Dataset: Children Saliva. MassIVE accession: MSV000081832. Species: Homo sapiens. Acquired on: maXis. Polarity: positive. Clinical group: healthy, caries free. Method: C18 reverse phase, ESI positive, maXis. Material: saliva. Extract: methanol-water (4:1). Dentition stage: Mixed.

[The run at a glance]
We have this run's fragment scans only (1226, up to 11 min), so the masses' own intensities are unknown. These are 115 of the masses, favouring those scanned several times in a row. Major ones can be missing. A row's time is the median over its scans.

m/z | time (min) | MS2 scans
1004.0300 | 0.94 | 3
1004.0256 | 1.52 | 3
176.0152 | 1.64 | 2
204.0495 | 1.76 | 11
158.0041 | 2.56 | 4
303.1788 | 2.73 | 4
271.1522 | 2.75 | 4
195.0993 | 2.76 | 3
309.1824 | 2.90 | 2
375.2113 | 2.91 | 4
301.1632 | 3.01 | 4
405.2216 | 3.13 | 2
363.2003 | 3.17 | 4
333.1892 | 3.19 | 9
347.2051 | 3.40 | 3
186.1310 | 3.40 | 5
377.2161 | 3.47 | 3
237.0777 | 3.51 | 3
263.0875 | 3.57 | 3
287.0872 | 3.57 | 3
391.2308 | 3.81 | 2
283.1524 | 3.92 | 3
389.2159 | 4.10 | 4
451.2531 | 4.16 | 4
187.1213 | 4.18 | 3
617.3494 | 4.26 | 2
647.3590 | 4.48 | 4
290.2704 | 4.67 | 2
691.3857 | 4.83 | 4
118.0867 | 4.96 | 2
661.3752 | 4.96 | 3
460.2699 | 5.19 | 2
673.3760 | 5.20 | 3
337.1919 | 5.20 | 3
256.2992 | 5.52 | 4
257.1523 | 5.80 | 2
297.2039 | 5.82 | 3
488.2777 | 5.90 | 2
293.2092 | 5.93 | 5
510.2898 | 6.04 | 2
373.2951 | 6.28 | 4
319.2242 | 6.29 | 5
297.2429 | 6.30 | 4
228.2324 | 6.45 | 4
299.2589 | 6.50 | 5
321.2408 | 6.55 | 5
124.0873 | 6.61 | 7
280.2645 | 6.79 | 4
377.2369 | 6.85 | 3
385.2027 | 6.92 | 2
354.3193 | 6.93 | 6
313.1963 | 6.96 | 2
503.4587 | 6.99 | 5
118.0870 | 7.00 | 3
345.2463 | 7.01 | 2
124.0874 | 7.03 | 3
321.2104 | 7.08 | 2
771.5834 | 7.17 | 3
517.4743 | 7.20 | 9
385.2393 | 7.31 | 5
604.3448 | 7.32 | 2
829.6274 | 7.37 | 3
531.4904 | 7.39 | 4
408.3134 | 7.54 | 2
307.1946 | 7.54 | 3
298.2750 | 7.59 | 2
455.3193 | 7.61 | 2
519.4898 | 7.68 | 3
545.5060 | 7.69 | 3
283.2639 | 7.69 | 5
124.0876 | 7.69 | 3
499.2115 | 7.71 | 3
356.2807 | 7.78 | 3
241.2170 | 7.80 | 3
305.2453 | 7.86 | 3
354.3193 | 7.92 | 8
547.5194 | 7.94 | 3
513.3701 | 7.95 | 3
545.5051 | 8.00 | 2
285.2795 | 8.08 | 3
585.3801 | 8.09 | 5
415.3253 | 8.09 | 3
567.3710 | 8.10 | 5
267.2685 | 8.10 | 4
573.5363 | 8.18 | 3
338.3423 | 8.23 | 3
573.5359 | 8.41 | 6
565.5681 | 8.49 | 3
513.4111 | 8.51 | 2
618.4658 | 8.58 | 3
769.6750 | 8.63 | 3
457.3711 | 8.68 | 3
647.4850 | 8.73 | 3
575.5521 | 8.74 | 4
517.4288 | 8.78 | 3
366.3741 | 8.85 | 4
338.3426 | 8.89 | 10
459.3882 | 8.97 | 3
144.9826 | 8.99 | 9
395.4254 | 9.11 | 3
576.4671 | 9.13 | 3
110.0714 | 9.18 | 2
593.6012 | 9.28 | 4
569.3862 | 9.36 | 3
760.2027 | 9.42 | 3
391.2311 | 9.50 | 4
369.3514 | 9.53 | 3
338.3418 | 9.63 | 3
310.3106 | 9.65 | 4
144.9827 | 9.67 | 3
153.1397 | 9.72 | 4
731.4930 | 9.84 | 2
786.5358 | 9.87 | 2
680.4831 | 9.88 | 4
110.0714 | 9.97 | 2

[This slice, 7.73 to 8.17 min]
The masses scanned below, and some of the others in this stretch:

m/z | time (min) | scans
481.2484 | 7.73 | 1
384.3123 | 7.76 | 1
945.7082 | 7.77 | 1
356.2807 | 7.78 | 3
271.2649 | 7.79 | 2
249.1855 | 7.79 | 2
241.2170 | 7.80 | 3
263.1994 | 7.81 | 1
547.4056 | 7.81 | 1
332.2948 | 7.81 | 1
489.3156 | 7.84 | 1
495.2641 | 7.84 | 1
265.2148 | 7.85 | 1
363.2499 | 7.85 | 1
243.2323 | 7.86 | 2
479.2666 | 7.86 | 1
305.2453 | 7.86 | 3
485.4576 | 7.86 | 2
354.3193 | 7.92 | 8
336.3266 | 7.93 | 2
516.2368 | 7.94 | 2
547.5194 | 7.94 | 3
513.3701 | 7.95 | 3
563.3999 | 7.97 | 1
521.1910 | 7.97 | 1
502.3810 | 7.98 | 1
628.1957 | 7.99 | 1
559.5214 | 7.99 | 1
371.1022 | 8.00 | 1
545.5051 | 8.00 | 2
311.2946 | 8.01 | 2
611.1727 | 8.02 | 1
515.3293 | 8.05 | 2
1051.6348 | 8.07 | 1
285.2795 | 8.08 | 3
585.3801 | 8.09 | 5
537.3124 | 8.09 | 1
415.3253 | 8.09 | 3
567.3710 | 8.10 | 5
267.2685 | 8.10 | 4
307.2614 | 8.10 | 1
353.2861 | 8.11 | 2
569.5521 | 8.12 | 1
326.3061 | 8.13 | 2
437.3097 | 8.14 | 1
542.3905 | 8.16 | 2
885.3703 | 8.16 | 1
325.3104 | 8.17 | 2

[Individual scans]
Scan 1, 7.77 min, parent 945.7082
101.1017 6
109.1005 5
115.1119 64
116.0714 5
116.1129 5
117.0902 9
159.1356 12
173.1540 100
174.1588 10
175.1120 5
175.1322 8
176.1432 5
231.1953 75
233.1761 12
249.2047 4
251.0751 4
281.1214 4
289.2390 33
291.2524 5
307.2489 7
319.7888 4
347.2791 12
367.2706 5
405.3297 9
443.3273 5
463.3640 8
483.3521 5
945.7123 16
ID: Tentative composition C49H101O16+. Confidence 0.53.
Chance of each structure for C49H100O16 [M+H]+:
- CCCCOC(C)COC(C)COC(C)COC(C)COC(C)COC(C)COC(C)COC(C)COC(C)COC(C)COC(C)COC(C)COC(C)COC(C)COC(C)CO, p=11%
- CCCCOCC(C)OCC(C)OCC(C)OCC(C)OCC(C)OCC(C)OCC(C)OCC(C)OCC(C)OCC(C)OCC(C)OCC(C)OCC(C)OCC(C)OCC(C)O (in silico), p=7%
- CC(C)COC(C)COC(C)COC(C)COC(C)COC(C)COC(C)COC(C)COC(C)COC(C)COC(C)COC(C)COC(C)COC(C)COC(C)COC(C)CO, p=6%
- none of these, p=76%
Peak assignments:
- 109.1005: C8H13+
- 115.1119: C7H15O+
- 117.0902: C6H13O2+
- 173.1540: C10H21O2+
- 175.1120: C12H15O+
- 175.1322: C9H19O3+
- 231.1953: C13H27O3+
- 233.1761: C12H25O4+
- 249.2047: C13H29O4+
- 251.0751: C9H15O8+
- 281.1214: C11H21O8+
- 289.2390: C16H33O4+
- 291.2524: C16H35O4+
- 307.2489: C16H35O5+
- 347.2791: C19H39O5+
- 367.2706: C18H39O7+
- 463.3640: C25H51O7+
- 483.3521: C24H51O9+
- 945.7123: C49H101O16+ (precursor)

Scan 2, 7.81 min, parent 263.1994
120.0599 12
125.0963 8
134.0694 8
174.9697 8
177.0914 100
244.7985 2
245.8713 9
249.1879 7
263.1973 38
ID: Tentative composition C15H28NaO2+. This ion alone may not settle the call. Some main peaks are unassigned, so the spectrum may be mixed.

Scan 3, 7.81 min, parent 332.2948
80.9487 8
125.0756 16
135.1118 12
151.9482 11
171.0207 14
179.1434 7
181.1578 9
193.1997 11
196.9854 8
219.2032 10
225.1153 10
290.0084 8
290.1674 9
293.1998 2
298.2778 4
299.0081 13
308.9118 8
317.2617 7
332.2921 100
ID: Tentative composition C20H39NNaO+. This ion alone may not settle the call.

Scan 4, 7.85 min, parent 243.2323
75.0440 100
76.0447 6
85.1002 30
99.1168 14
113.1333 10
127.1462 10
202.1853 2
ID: Ion formula C15H31O2+; adduct and structure open. Confidence 1.00.
Chance of each structure for C15H30O2 [M+H]+:
- Dodecyl propionate, CCCCCCCCCCCCOC(=O)CC, p=29%
- none of these, p=71%
Peak assignments:
- 75.0440: C3H7O2+
- 85.1002: C6H13+
- 99.1168: C7H15+
- 113.1333: C8H17+

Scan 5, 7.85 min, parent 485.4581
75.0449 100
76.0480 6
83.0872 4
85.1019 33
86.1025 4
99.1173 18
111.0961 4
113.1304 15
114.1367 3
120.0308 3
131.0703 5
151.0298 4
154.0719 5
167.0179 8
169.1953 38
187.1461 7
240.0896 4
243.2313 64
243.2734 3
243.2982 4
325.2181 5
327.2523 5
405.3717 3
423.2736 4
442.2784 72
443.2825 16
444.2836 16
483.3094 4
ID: Ion formula C30H61O4+; adduct and structure open. Confidence 0.99.
Peak assignments:
- 75.0449: C3H7O2+
- 85.1019: C6H13+
- 99.1173: C7H15+
- 131.0703: C6H11O3+
- 169.1953: C12H25+
- 243.2313: C15H31O2+

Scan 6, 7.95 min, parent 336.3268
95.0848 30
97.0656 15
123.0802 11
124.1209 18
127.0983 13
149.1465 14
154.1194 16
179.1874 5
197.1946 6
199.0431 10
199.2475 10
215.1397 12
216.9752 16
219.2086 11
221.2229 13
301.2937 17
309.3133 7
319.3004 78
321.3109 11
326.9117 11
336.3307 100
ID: Mass differences fit NH3 to 319.3004. Candidate ion formulas, none certain: C22H42NO+, score 0.77. If right, neutral C22H41NO, [M+H]+. If C22H42NO+: assigned product ions: 319.3004 C22H39O+, 309.3133 C21H41O+, 123.0802 C8H11O+, 97.0656 C6H9O+, 95.0848 C7H11+. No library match.

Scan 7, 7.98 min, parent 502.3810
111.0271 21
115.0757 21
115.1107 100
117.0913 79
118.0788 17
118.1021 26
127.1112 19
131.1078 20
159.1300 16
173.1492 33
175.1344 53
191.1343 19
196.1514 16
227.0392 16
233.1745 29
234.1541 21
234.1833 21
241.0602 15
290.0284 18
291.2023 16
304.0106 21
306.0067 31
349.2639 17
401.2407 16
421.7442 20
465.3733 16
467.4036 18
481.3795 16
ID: Low-mass fragments fit 115.0757 C6H11O2+. No confident formula. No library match.

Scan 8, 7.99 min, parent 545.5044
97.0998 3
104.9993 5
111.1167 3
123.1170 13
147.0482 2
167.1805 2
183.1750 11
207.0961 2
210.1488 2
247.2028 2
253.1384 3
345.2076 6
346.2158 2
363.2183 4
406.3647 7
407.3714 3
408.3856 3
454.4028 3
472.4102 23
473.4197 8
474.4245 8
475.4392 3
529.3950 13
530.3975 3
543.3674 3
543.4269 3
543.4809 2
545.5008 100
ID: Low-mass fragments fit 167.1805 C12H23+, 123.1170 C9H15+, 111.1167 C8H15+. No confident formula. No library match.

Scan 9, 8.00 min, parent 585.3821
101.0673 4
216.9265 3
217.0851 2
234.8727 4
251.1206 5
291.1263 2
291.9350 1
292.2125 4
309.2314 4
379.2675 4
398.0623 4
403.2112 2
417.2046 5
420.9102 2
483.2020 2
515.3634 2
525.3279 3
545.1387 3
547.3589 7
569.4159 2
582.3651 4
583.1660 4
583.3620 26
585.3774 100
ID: Tentative composition C30H58NaO7S+. This ion alone may not settle the call.

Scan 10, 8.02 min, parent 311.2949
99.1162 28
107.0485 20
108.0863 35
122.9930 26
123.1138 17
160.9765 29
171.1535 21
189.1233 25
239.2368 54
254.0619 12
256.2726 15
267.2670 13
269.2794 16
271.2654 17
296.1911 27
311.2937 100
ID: Tentative composition C20H39O2+.

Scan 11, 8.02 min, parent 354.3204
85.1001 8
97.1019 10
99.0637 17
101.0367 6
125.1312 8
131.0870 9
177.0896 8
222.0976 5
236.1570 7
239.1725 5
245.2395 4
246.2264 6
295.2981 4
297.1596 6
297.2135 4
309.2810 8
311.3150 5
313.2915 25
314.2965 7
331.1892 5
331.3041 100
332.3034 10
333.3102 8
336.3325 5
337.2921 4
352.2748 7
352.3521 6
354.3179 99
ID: Low-mass fragments fit 97.1019 C7H13+, 85.1001 C6H13+. No confident formula. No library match.

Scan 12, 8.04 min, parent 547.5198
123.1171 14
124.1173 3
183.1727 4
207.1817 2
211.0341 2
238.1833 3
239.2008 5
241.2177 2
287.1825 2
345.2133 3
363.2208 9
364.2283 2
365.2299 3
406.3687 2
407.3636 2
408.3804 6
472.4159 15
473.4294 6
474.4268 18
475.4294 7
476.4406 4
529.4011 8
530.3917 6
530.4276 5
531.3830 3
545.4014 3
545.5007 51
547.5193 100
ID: Tentative composition C35H67N2O2+. This scan alone may not settle the call.

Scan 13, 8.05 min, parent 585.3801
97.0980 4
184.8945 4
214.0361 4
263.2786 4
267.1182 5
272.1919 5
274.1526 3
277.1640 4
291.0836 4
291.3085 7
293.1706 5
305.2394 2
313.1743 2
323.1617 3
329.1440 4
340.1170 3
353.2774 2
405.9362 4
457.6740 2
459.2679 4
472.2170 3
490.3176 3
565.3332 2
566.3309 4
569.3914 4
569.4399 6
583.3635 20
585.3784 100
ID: Tentative composition C30H58NaO7S+. This ion alone may not settle the call.

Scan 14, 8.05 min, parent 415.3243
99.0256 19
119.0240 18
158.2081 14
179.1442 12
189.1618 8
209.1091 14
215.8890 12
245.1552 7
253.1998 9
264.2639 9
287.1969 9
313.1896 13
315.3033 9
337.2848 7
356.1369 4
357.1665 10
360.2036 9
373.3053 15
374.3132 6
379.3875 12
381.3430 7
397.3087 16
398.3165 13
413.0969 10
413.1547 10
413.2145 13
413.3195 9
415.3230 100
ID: Tentative composition C27H43O3+. This scan alone may not settle the call.

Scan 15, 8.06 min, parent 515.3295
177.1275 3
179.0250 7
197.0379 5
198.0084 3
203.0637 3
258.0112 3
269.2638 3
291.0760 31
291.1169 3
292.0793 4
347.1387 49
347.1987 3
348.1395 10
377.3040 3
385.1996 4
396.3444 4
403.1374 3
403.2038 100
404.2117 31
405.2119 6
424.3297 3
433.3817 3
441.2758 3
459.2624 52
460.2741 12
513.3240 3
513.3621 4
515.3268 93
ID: C31H48O4P+; most likely C31H47O4P as [M+H]+. No structure assigned. Confidence 0.87.
Chance of each structure for C31H47O4P [M+H]+:
- CC(=O)CP(=O)(Oc1ccc(C(C)(C)C)cc1C(C)(C)C)Oc1ccc(C(C)(C)C)cc1C(C)(C)C (in silico), p=6%
- CC(C)(C)c1cc2c(c(C(C)(C)C)c1)OP(=O)(O)Oc1c(cc(C(C)(C)C)cc1C(C)(C)C)CCC2, p=6%
- none of these, p=88%
Peak assignments:
- 291.0760: C15H16O4P+
- 347.1387: C19H24O4P+
- 403.2038: C23H32O4P+
- 404.2117: C23H33O4P+•
- 459.2624: C27H40O4P+ loss of C4H8
- 460.2741: C27H41O4P+•
- 515.3268: C31H48O4P+ (precursor)

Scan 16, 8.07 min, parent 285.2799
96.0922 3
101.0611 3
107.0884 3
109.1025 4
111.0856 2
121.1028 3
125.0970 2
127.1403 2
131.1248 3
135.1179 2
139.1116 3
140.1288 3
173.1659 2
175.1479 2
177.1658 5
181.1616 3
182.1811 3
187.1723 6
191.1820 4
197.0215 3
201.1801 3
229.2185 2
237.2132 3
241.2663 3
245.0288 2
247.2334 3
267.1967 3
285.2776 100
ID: Ion formula C18H37O2+; adduct and structure open. This scan alone may not settle the call.

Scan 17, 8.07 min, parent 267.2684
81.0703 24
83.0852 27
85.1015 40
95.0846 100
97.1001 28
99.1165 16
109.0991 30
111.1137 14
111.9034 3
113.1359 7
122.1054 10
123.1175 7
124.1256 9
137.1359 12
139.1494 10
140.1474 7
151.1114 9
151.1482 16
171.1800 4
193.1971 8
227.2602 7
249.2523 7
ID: Ion formula C18H35O+; adduct and structure open. Confidence 1.00.
Chance of each structure for C18H36O2 [M+H-H2O]+:
- stearic acid, CCCCCCCCCCCCCCCCCC(=O)O, p=10%
- none of these, p=90%
Peak assignments:
- 81.0703: C6H9+
- 83.0852: C6H11+
- 85.1015: C6H13+
- 95.0846: C7H11+
- 97.1001: C7H13+
- 99.1165: C7H15+
- 123.1175: C9H15+
- 151.1482: C11H19+

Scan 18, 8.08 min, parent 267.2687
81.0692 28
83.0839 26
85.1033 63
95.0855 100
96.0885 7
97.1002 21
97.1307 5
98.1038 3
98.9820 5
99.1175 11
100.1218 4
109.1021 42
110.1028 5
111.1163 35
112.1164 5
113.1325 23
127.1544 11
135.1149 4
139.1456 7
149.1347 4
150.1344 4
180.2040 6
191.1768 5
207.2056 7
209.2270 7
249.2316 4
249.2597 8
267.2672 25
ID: Ion formula C18H35O+; adduct and structure open. Confidence 1.00.
Chance of each structure for C18H36O2 [M+H-H2O]+:
- stearic acid, CCCCCCCCCCCCCCCCCC(=O)O, p=10%
- none of these, p=90%
Peak assignments:
- 81.0692: C6H9+
- 95.0855: C7H11+
- 97.1002: C7H13+
- 99.1175: C7H15+
- 109.1021: C8H13+
- 111.1163: C8H15+
- 113.1325: C8H17+
- 209.2270: C15H29+ loss of C3H6O
- 267.2672: C18H35O+ (precursor)

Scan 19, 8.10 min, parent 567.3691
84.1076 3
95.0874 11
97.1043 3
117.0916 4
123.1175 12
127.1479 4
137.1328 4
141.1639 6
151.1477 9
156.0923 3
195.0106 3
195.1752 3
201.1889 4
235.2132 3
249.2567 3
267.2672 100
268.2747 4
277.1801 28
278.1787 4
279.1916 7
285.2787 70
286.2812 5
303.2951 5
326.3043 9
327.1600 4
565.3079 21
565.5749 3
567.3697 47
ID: Low-mass fragments fit 151.1477 C11H19+, 141.1639 C10H21+, 123.1175 C9H15+. No confident formula. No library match.

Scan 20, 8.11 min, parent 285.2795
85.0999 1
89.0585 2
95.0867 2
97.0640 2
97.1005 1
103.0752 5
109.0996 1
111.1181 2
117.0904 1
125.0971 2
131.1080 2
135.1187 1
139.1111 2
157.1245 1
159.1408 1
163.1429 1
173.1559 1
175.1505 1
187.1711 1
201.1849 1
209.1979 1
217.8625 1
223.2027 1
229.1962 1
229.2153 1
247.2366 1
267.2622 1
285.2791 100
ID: Ion formula C18H37O2+; adduct and structure open. This scan alone may not settle the call.

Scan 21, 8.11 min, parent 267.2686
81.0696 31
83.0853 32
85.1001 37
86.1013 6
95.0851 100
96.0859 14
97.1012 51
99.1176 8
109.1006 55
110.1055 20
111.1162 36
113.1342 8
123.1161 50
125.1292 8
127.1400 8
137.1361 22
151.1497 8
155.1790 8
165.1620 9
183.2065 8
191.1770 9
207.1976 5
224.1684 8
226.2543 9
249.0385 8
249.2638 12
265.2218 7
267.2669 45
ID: Ion formula C18H35O+; adduct and structure open. Confidence 1.00.
Peak assignments:
- 81.0696: C6H9+
- 83.0853: C6H11+
- 85.1001: C6H13+
- 95.0851: C7H11+
- 97.1012: C7H13+
- 99.1176: C7H15+
- 109.1006: C8H13+
- 111.1162: C8H15+
- 123.1161: C9H15+
- 155.1790: C11H23+
- 267.2669: C18H35O+ (precursor)

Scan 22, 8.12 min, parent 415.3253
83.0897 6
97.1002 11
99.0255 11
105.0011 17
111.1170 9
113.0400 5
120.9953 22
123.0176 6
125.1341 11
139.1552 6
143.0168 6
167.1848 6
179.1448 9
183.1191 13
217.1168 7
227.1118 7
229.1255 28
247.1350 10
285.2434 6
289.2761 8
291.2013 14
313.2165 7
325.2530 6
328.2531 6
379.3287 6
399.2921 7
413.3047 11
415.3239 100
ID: Low-mass fragments fit 111.1170 C8H15+, 97.1002 C7H13+. Candidate ion formulas, none certain: C24H47O3S+, score 0.19. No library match.

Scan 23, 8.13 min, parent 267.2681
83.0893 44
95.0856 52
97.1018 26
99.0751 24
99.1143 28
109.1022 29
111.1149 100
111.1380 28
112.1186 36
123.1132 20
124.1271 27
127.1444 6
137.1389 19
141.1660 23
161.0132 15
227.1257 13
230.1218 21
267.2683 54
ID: C18H35O+; most likely C18H34O as [M+H]+. No structure assigned. Some main peaks are unassigned, so the spectrum may be mixed.

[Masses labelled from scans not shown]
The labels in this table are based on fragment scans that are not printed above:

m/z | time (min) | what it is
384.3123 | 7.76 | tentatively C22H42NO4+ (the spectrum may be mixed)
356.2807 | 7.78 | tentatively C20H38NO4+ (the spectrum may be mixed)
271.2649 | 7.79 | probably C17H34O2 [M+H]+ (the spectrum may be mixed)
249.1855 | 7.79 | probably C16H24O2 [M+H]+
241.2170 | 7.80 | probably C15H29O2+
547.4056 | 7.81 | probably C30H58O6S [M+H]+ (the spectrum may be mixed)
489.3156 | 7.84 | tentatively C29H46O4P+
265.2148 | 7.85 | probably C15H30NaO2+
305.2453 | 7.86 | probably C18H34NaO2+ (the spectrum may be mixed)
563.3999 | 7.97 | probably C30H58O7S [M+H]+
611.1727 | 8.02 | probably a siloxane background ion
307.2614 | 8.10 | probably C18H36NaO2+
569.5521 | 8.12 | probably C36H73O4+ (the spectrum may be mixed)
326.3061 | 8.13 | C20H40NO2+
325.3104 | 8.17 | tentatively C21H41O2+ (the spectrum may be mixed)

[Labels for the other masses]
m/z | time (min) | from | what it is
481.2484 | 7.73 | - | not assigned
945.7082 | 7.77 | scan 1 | tentatively C49H101O16+
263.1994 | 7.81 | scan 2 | tentatively C15H28NaO2+ (the spectrum may be mixed)
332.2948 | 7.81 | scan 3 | tentatively C20H39NNaO+
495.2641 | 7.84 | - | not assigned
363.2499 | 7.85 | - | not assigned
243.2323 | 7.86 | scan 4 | C15H31O2+
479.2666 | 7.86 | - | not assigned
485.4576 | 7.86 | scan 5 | C30H61O4+
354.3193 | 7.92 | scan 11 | not assigned
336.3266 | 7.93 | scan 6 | not assigned
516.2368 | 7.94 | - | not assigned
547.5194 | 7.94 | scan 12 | tentatively C35H67N2O2+
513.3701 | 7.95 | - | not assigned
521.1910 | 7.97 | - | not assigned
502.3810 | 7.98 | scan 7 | not assigned
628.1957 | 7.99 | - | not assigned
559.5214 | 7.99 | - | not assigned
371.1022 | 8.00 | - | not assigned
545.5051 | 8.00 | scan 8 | not assigned
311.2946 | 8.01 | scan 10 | tentatively C20H39O2+
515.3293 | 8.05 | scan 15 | probably C31H47O4P [M+H]+
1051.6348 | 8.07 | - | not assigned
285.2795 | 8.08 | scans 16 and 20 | probably C18H37O2+
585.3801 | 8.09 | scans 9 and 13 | tentatively C30H58NaO7S+
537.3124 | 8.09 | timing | probably [M+Na]+ of the molecule that gives 515.3293 (C31H47O4P)
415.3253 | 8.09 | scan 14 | tentatively C27H43O3+
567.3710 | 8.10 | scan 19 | not assigned
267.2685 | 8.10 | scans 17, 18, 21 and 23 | probably C18H34O [M+H]+ (the spectrum may be mixed)
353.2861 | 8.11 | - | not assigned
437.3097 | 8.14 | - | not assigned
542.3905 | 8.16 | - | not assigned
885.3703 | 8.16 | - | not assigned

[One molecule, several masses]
- At 8.05 min, 2 masses probably come from one molecule, C31H47O4P: 515.3293 [M+H]+ and 537.3124 [M+Na]+.